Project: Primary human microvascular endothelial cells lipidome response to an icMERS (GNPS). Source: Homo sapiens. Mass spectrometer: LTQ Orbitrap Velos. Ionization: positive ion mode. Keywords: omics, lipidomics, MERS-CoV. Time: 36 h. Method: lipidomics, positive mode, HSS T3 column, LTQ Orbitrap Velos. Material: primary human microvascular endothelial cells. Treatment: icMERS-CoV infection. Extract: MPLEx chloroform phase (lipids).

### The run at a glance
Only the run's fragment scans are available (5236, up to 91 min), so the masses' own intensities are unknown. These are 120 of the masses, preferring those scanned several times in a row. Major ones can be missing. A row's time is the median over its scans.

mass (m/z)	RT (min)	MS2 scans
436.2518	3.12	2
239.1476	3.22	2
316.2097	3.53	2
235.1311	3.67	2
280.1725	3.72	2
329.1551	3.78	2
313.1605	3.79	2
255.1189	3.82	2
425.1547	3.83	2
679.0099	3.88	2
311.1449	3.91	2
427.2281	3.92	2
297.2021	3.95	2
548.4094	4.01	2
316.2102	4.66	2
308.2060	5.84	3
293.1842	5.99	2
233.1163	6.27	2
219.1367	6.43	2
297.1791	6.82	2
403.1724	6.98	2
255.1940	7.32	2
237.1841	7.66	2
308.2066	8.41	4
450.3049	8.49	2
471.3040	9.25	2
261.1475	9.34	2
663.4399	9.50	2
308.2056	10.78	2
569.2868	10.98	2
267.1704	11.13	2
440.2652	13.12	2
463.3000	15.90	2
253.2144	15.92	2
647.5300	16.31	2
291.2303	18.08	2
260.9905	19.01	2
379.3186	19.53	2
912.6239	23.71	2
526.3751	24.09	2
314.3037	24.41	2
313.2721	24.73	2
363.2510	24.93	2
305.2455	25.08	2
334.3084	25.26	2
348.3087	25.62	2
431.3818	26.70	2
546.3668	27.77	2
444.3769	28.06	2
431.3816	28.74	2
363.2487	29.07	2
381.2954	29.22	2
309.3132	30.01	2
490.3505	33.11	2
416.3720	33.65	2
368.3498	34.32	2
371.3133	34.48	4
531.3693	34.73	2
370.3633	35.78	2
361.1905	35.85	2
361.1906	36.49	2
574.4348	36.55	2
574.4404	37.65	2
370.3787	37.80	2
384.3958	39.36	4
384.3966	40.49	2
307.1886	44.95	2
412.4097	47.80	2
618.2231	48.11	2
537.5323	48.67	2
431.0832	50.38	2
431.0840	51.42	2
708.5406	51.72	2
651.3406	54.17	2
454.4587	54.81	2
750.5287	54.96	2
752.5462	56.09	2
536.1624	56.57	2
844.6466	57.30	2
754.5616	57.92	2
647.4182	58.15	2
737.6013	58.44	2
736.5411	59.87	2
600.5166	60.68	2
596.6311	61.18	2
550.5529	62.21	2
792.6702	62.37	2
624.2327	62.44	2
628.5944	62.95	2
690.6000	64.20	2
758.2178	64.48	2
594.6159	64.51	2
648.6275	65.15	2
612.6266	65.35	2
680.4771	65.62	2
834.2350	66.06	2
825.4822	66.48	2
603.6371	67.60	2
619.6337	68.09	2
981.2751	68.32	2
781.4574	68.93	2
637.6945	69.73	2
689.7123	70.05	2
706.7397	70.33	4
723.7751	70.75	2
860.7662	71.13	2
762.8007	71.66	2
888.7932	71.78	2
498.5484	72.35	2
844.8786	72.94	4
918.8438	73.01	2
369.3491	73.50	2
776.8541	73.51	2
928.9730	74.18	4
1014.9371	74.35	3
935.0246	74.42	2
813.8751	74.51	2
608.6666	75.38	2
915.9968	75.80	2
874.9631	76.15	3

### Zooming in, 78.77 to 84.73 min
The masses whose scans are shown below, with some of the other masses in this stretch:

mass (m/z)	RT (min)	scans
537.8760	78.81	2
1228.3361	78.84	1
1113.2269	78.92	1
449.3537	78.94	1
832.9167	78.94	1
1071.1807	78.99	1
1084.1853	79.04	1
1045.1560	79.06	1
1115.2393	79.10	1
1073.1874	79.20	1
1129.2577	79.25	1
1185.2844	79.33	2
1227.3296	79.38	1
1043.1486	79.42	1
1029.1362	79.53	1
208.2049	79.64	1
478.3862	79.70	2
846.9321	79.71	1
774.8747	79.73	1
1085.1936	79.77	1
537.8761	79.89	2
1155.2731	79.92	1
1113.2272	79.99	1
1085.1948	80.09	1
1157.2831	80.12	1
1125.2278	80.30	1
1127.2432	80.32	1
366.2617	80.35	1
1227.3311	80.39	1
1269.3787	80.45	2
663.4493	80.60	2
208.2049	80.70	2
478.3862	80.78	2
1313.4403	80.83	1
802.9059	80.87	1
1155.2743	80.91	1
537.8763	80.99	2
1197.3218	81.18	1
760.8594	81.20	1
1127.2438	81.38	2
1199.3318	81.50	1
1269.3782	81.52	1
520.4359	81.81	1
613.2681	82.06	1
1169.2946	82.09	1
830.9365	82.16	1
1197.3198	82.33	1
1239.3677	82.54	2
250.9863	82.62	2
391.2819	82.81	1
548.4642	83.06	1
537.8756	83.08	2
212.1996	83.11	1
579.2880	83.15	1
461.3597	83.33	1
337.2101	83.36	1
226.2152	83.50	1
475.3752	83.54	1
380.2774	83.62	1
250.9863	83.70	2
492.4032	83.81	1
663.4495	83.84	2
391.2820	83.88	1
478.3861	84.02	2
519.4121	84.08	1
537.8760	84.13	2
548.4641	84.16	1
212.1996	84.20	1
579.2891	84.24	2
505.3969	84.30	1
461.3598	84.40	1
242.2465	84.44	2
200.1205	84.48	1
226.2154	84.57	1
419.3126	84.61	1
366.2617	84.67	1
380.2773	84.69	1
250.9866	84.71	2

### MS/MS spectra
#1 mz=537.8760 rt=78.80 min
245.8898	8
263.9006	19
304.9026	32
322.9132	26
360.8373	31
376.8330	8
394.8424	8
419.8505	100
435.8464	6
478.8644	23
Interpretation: Likely inorganic or metal-containing ion.

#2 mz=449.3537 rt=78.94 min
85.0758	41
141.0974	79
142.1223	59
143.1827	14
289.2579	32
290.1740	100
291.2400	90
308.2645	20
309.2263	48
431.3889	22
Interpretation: Low-mass fragments fit 142.1223 C8H16NO+, 85.0758 C4H9N2+. Formula: undetermined. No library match.

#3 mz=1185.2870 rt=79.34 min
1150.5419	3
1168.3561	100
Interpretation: Tentative composition C54H57O30+. Much of the strong signal is not assigned to this ion.

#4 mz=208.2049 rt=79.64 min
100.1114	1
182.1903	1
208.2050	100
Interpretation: Ion formula C14H26N+; adduct and structure open.
Peak assignments: 100.1114 C6H14N+ | 182.1903 C12H24N+ loss of C2H2 | 208.2050 C14H26N+ (precursor)

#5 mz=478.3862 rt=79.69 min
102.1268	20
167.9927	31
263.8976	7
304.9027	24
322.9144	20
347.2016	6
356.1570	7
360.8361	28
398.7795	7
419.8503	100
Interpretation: Tentative composition C29H52NO4+. A better scan would help confirm this. Much of the strong signal is not assigned to this ion.

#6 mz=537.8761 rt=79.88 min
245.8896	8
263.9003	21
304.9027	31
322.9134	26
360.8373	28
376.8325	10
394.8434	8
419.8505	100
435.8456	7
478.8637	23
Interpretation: Likely inorganic or metal-containing ion.

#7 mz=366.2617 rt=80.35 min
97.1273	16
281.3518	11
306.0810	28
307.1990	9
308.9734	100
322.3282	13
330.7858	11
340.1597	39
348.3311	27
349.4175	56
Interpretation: Tentative composition C21H36NO4+. Much of the strong signal is not assigned to this ion.

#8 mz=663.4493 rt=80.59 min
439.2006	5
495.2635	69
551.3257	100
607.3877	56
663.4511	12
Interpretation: Likely Tris(2,4-di-tert-butylphenyl)phosphate, CC(C)(C)c1ccc(OP(=O)(Oc2ccc(C(C)(C)C)cc2C(C)(C)C)Oc2ccc(C(C)(C)C)cc2C(C)(C)C)c(C(C)(C)C)c1 or a close isomer (C42H63O4P, [M+H]+).
Peak assignments: 439.2006 C26H32O4P+ | 495.2635 C30H40O4P+ | 551.3257 C34H48O4P+ | 607.3877 C38H56O4P+ loss of C4H8 | 663.4511 C42H64O4P+ (precursor)
Structure candidates for C42H63O4P [M+H]+, most likely first: Tris(2,4-di-tert-butylphenyl)phosphate, CC(C)(C)c1ccc(OP(=O)(Oc2ccc(C(C)(C)C)cc2C(C)(C)C)Oc2ccc(C(C)(C)C)cc2C(C)(C)C)c(C(C)(C)C)c1 0.43 | tris(3,5-ditert-butylphenyl) phosphate, CC(C)(C)c1cc(OP(=O)(Oc2cc(C(C)(C)C)cc(C(C)(C)C)c2)Oc2cc(C(C)(C)C)cc(C(C)(C)C)c2)cc(C(C)(C)C)c1 0.04 | something else 0.53

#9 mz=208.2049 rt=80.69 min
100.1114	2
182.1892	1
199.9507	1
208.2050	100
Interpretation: Ion formula C14H26N+; adduct and structure open.
Peak assignments: 100.1114 C6H14N+ | 182.1892 C12H24N+ loss of C2H2 | 208.2050 C14H26N+ (precursor)

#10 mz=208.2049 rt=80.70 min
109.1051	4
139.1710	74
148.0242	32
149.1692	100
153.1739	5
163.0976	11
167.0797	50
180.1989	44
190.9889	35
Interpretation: Tentative composition C14H26N+. Much of the strong signal is not assigned to this ion.

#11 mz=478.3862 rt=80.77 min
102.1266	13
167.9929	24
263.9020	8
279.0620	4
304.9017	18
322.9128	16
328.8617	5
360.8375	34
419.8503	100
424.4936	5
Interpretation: Tentative composition C29H52NO4+. A better scan would help confirm this. Much of the strong signal is not assigned to this ion.

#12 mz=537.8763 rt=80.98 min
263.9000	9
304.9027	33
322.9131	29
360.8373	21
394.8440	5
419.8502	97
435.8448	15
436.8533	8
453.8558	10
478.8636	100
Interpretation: Likely inorganic or metal-containing ion.

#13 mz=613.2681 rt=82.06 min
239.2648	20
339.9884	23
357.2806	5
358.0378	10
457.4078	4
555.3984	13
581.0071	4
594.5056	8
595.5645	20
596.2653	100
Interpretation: Tentative formulas, best first: C27H49O11S2+ 0.10; C26H45O16+ 0.10. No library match.

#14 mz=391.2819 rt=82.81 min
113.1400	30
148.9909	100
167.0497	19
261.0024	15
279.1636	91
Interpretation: Tentative composition C24H39O4+. Much of the strong signal is not assigned to this ion.

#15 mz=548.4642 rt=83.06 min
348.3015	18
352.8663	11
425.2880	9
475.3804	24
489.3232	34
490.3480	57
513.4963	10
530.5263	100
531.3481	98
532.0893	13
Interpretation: Tentative composition C34H62NO4+. A better scan would help confirm this.

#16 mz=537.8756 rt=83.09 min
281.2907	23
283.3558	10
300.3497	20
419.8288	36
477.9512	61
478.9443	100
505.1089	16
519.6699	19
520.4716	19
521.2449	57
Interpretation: Likely inorganic or metal-containing ion. A better scan would help confirm this.

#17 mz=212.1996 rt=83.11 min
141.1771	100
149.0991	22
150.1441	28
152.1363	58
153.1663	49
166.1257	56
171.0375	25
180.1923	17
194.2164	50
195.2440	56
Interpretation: Ion formula C13H26NO+; adduct and structure open. A better scan would help confirm this. Much of the strong signal is not assigned to this ion.

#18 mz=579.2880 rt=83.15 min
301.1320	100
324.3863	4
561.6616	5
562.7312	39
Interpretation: Tentative composition C32H44NaO8+. A better scan would help confirm this. Much of the strong signal is not assigned to this ion.

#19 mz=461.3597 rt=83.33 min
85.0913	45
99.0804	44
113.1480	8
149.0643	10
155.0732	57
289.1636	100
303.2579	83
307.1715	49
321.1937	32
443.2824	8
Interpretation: Tentative composition C29H49O4+. A better scan would help confirm this. Much of the strong signal is not assigned to this ion.

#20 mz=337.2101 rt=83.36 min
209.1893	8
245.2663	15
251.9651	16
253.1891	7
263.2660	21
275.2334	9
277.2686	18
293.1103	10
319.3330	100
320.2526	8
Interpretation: Tentative composition C18H29N2O4+. A better scan would help confirm this. Much of the strong signal is not assigned to this ion.

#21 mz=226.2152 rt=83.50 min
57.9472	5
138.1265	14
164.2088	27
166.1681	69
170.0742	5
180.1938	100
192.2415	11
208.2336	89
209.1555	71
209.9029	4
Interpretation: Tentative composition C14H28NO+. A better scan would help confirm this. Much of the strong signal is not assigned to this ion.

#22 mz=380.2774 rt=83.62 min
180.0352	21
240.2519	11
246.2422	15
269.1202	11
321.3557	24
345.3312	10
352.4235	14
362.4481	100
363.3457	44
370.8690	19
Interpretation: Tentative composition C22H38NO4+. Much of the strong signal is not assigned to this ion.

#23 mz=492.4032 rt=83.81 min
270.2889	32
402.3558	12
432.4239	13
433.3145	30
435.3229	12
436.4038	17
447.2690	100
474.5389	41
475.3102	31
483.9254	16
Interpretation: Tentative composition C30H54NO4+. A better scan would help confirm this.

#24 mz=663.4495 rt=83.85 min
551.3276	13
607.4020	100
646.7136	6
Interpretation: Ion formula C42H64O4P+; adduct and structure open. A better scan would help confirm this.

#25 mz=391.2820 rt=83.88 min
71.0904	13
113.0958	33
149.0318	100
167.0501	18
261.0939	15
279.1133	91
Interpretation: Tentative composition C24H39O4+. Much of the strong signal is not assigned to this ion.

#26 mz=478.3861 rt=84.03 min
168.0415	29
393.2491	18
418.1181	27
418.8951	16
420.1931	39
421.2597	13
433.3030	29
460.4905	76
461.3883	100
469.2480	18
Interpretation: Tentative composition C29H52NO4+.

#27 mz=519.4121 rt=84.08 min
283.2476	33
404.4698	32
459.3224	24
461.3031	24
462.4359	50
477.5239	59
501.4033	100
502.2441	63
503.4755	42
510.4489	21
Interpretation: Tentative composition C31H55N2O4+. Much of the strong signal is not assigned to this ion.

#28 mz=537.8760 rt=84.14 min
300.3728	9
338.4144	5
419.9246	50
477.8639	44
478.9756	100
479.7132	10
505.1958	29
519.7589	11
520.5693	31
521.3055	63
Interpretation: Likely inorganic or metal-containing ion. A better scan would help confirm this.

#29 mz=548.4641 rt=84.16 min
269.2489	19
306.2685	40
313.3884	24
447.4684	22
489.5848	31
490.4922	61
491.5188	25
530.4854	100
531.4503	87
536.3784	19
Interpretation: Tentative composition C34H62NO4+. A better scan would help confirm this.

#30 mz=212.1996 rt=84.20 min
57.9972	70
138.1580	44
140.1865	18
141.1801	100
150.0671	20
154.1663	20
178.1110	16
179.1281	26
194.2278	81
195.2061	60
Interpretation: Tentative composition C13H26NO+. Much of the strong signal is not assigned to this ion.

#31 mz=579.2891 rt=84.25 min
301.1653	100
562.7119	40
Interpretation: Tentative composition C32H44NaO8+. A better scan would help confirm this.

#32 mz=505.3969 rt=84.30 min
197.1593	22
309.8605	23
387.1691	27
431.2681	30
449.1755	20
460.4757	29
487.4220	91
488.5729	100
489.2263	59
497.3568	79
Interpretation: Tentative composition C30H53N2O4+. A better scan would help confirm this. Much of the strong signal is not assigned to this ion.

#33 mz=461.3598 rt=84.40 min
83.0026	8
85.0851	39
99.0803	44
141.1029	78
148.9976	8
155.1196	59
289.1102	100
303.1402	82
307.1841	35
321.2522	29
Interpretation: Tentative composition C29H49O4+. This ion alone may not settle the call. Much of the strong signal is not assigned to this ion.

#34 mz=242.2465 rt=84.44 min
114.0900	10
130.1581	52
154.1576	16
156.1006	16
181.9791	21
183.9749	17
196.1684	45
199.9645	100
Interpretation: Tentative composition C15H32NO+. A better scan would help confirm this.

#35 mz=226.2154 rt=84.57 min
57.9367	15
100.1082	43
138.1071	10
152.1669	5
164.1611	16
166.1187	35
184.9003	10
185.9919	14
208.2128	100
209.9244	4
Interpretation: Tentative composition C14H28NO+. This ion alone may not settle the call. Much of the strong signal is not assigned to this ion.

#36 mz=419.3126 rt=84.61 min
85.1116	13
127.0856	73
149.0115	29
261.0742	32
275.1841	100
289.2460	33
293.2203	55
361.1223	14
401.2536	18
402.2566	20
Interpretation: Tentative composition C26H43O4+. A better scan would help confirm this. Much of the strong signal is not assigned to this ion.

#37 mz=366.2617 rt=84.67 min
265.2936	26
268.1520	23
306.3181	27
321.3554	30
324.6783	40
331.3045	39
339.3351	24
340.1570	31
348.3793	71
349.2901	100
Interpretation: Tentative composition C21H36NO4+. Much of the strong signal is not assigned to this ion.

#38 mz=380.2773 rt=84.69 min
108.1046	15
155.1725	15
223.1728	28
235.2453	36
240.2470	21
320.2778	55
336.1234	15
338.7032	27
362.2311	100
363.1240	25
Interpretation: Tentative composition C22H38NO4+.

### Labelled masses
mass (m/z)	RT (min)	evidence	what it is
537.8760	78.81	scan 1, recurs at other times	probably an inorganic or metal-containing ion (perhaps background, or a peak's tail)
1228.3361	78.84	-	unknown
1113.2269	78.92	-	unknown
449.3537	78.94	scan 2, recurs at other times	unknown (perhaps background, or a peak's tail)
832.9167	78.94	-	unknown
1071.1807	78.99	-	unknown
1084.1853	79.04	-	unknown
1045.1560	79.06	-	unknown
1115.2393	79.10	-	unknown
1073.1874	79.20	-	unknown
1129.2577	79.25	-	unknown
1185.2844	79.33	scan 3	tentatively C54H57O30+ (the spectrum may be mixed)
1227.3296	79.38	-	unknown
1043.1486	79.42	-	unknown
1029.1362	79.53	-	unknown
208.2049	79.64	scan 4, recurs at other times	C14H26N+ (perhaps background, or a peak's tail)
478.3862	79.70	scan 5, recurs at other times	tentatively C29H52NO4+ (the spectrum may be mixed) (perhaps background, or a peak's tail)
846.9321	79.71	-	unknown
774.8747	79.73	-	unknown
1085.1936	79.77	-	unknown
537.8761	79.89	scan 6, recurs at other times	probably an inorganic or metal-containing ion (perhaps background, or a peak's tail)
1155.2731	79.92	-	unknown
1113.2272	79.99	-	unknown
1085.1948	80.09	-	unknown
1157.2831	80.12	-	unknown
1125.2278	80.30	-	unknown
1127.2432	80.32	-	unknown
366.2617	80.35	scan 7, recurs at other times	tentatively C21H36NO4+ (the spectrum may be mixed) (perhaps background, or a peak's tail)
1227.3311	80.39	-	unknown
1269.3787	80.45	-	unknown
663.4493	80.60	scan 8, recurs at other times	likely Tris(2,4-di-tert-butylphenyl)phosphate or an isomer, C42H63O4P [M+H]+, usually a lab contaminant (perhaps background, or a peak's tail)
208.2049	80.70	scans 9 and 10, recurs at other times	C14H26N+ (perhaps background, or a peak's tail)
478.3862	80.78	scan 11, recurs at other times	tentatively C29H52NO4+ (the spectrum may be mixed) (perhaps background, or a peak's tail)
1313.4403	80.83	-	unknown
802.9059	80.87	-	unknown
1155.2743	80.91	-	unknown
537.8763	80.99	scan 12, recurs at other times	probably an inorganic or metal-containing ion (perhaps background, or a peak's tail)
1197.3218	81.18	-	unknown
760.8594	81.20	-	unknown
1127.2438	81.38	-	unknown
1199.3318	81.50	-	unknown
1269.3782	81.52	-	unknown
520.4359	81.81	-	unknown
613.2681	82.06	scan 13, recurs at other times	unknown (perhaps background, or a peak's tail)
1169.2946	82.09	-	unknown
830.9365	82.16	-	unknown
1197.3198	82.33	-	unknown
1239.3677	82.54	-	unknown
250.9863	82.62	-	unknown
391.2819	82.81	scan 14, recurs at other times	tentatively C24H39O4+ (the spectrum may be mixed) (perhaps background, or a peak's tail)
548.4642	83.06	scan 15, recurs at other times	tentatively C34H62NO4+ (perhaps background, or a peak's tail)
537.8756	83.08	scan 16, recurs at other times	probably an inorganic or metal-containing ion (perhaps background, or a peak's tail)
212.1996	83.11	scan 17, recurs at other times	probably C13H26NO+ (the spectrum may be mixed) (perhaps background, or a peak's tail)
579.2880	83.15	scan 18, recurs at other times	tentatively C32H44NaO8+ (the spectrum may be mixed) (perhaps background, or a peak's tail)
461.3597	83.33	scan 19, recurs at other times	tentatively C29H49O4+ (the spectrum may be mixed) (perhaps background, or a peak's tail)
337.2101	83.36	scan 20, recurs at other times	tentatively C18H29N2O4+ (the spectrum may be mixed) (perhaps background, or a peak's tail)
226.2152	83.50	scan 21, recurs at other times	tentatively C14H28NO+ (the spectrum may be mixed) (perhaps background, or a peak's tail)
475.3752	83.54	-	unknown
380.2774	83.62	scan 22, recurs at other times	tentatively C22H38NO4+ (the spectrum may be mixed) (perhaps background, or a peak's tail)
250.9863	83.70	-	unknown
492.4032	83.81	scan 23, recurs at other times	tentatively C30H54NO4+ (perhaps background, or a peak's tail)
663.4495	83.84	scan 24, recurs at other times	probably C42H64O4P+ (perhaps background, or a peak's tail)
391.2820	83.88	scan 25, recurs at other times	tentatively C24H39O4+ (the spectrum may be mixed) (perhaps background, or a peak's tail)
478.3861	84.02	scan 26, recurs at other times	tentatively C29H52NO4+ (perhaps background, or a peak's tail)
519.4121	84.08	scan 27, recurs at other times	tentatively C31H55N2O4+ (the spectrum may be mixed) (perhaps background, or a peak's tail)
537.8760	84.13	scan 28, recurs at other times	probably an inorganic or metal-containing ion (perhaps background, or a peak's tail)
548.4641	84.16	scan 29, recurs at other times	tentatively C34H62NO4+ (perhaps background, or a peak's tail)
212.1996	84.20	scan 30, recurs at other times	tentatively C13H26NO+ (the spectrum may be mixed) (perhaps background, or a peak's tail)
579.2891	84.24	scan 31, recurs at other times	tentatively C32H44NaO8+ (perhaps background, or a peak's tail)
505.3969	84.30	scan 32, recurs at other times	tentatively C30H53N2O4+ (the spectrum may be mixed) (perhaps background, or a peak's tail)
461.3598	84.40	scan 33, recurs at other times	tentatively C29H49O4+ (the spectrum may be mixed) (perhaps background, or a peak's tail)
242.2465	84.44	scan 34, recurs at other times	tentatively C15H32NO+ (perhaps background, or a peak's tail)
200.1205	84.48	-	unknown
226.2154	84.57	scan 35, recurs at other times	tentatively C14H28NO+ (the spectrum may be mixed) (perhaps background, or a peak's tail)
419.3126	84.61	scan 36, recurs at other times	tentatively C26H43O4+ (the spectrum may be mixed) (perhaps background, or a peak's tail)
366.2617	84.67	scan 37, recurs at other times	tentatively C21H36NO4+ (the spectrum may be mixed) (perhaps background, or a peak's tail)
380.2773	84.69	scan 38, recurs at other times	tentatively C22H38NO4+ (perhaps background, or a peak's tail)
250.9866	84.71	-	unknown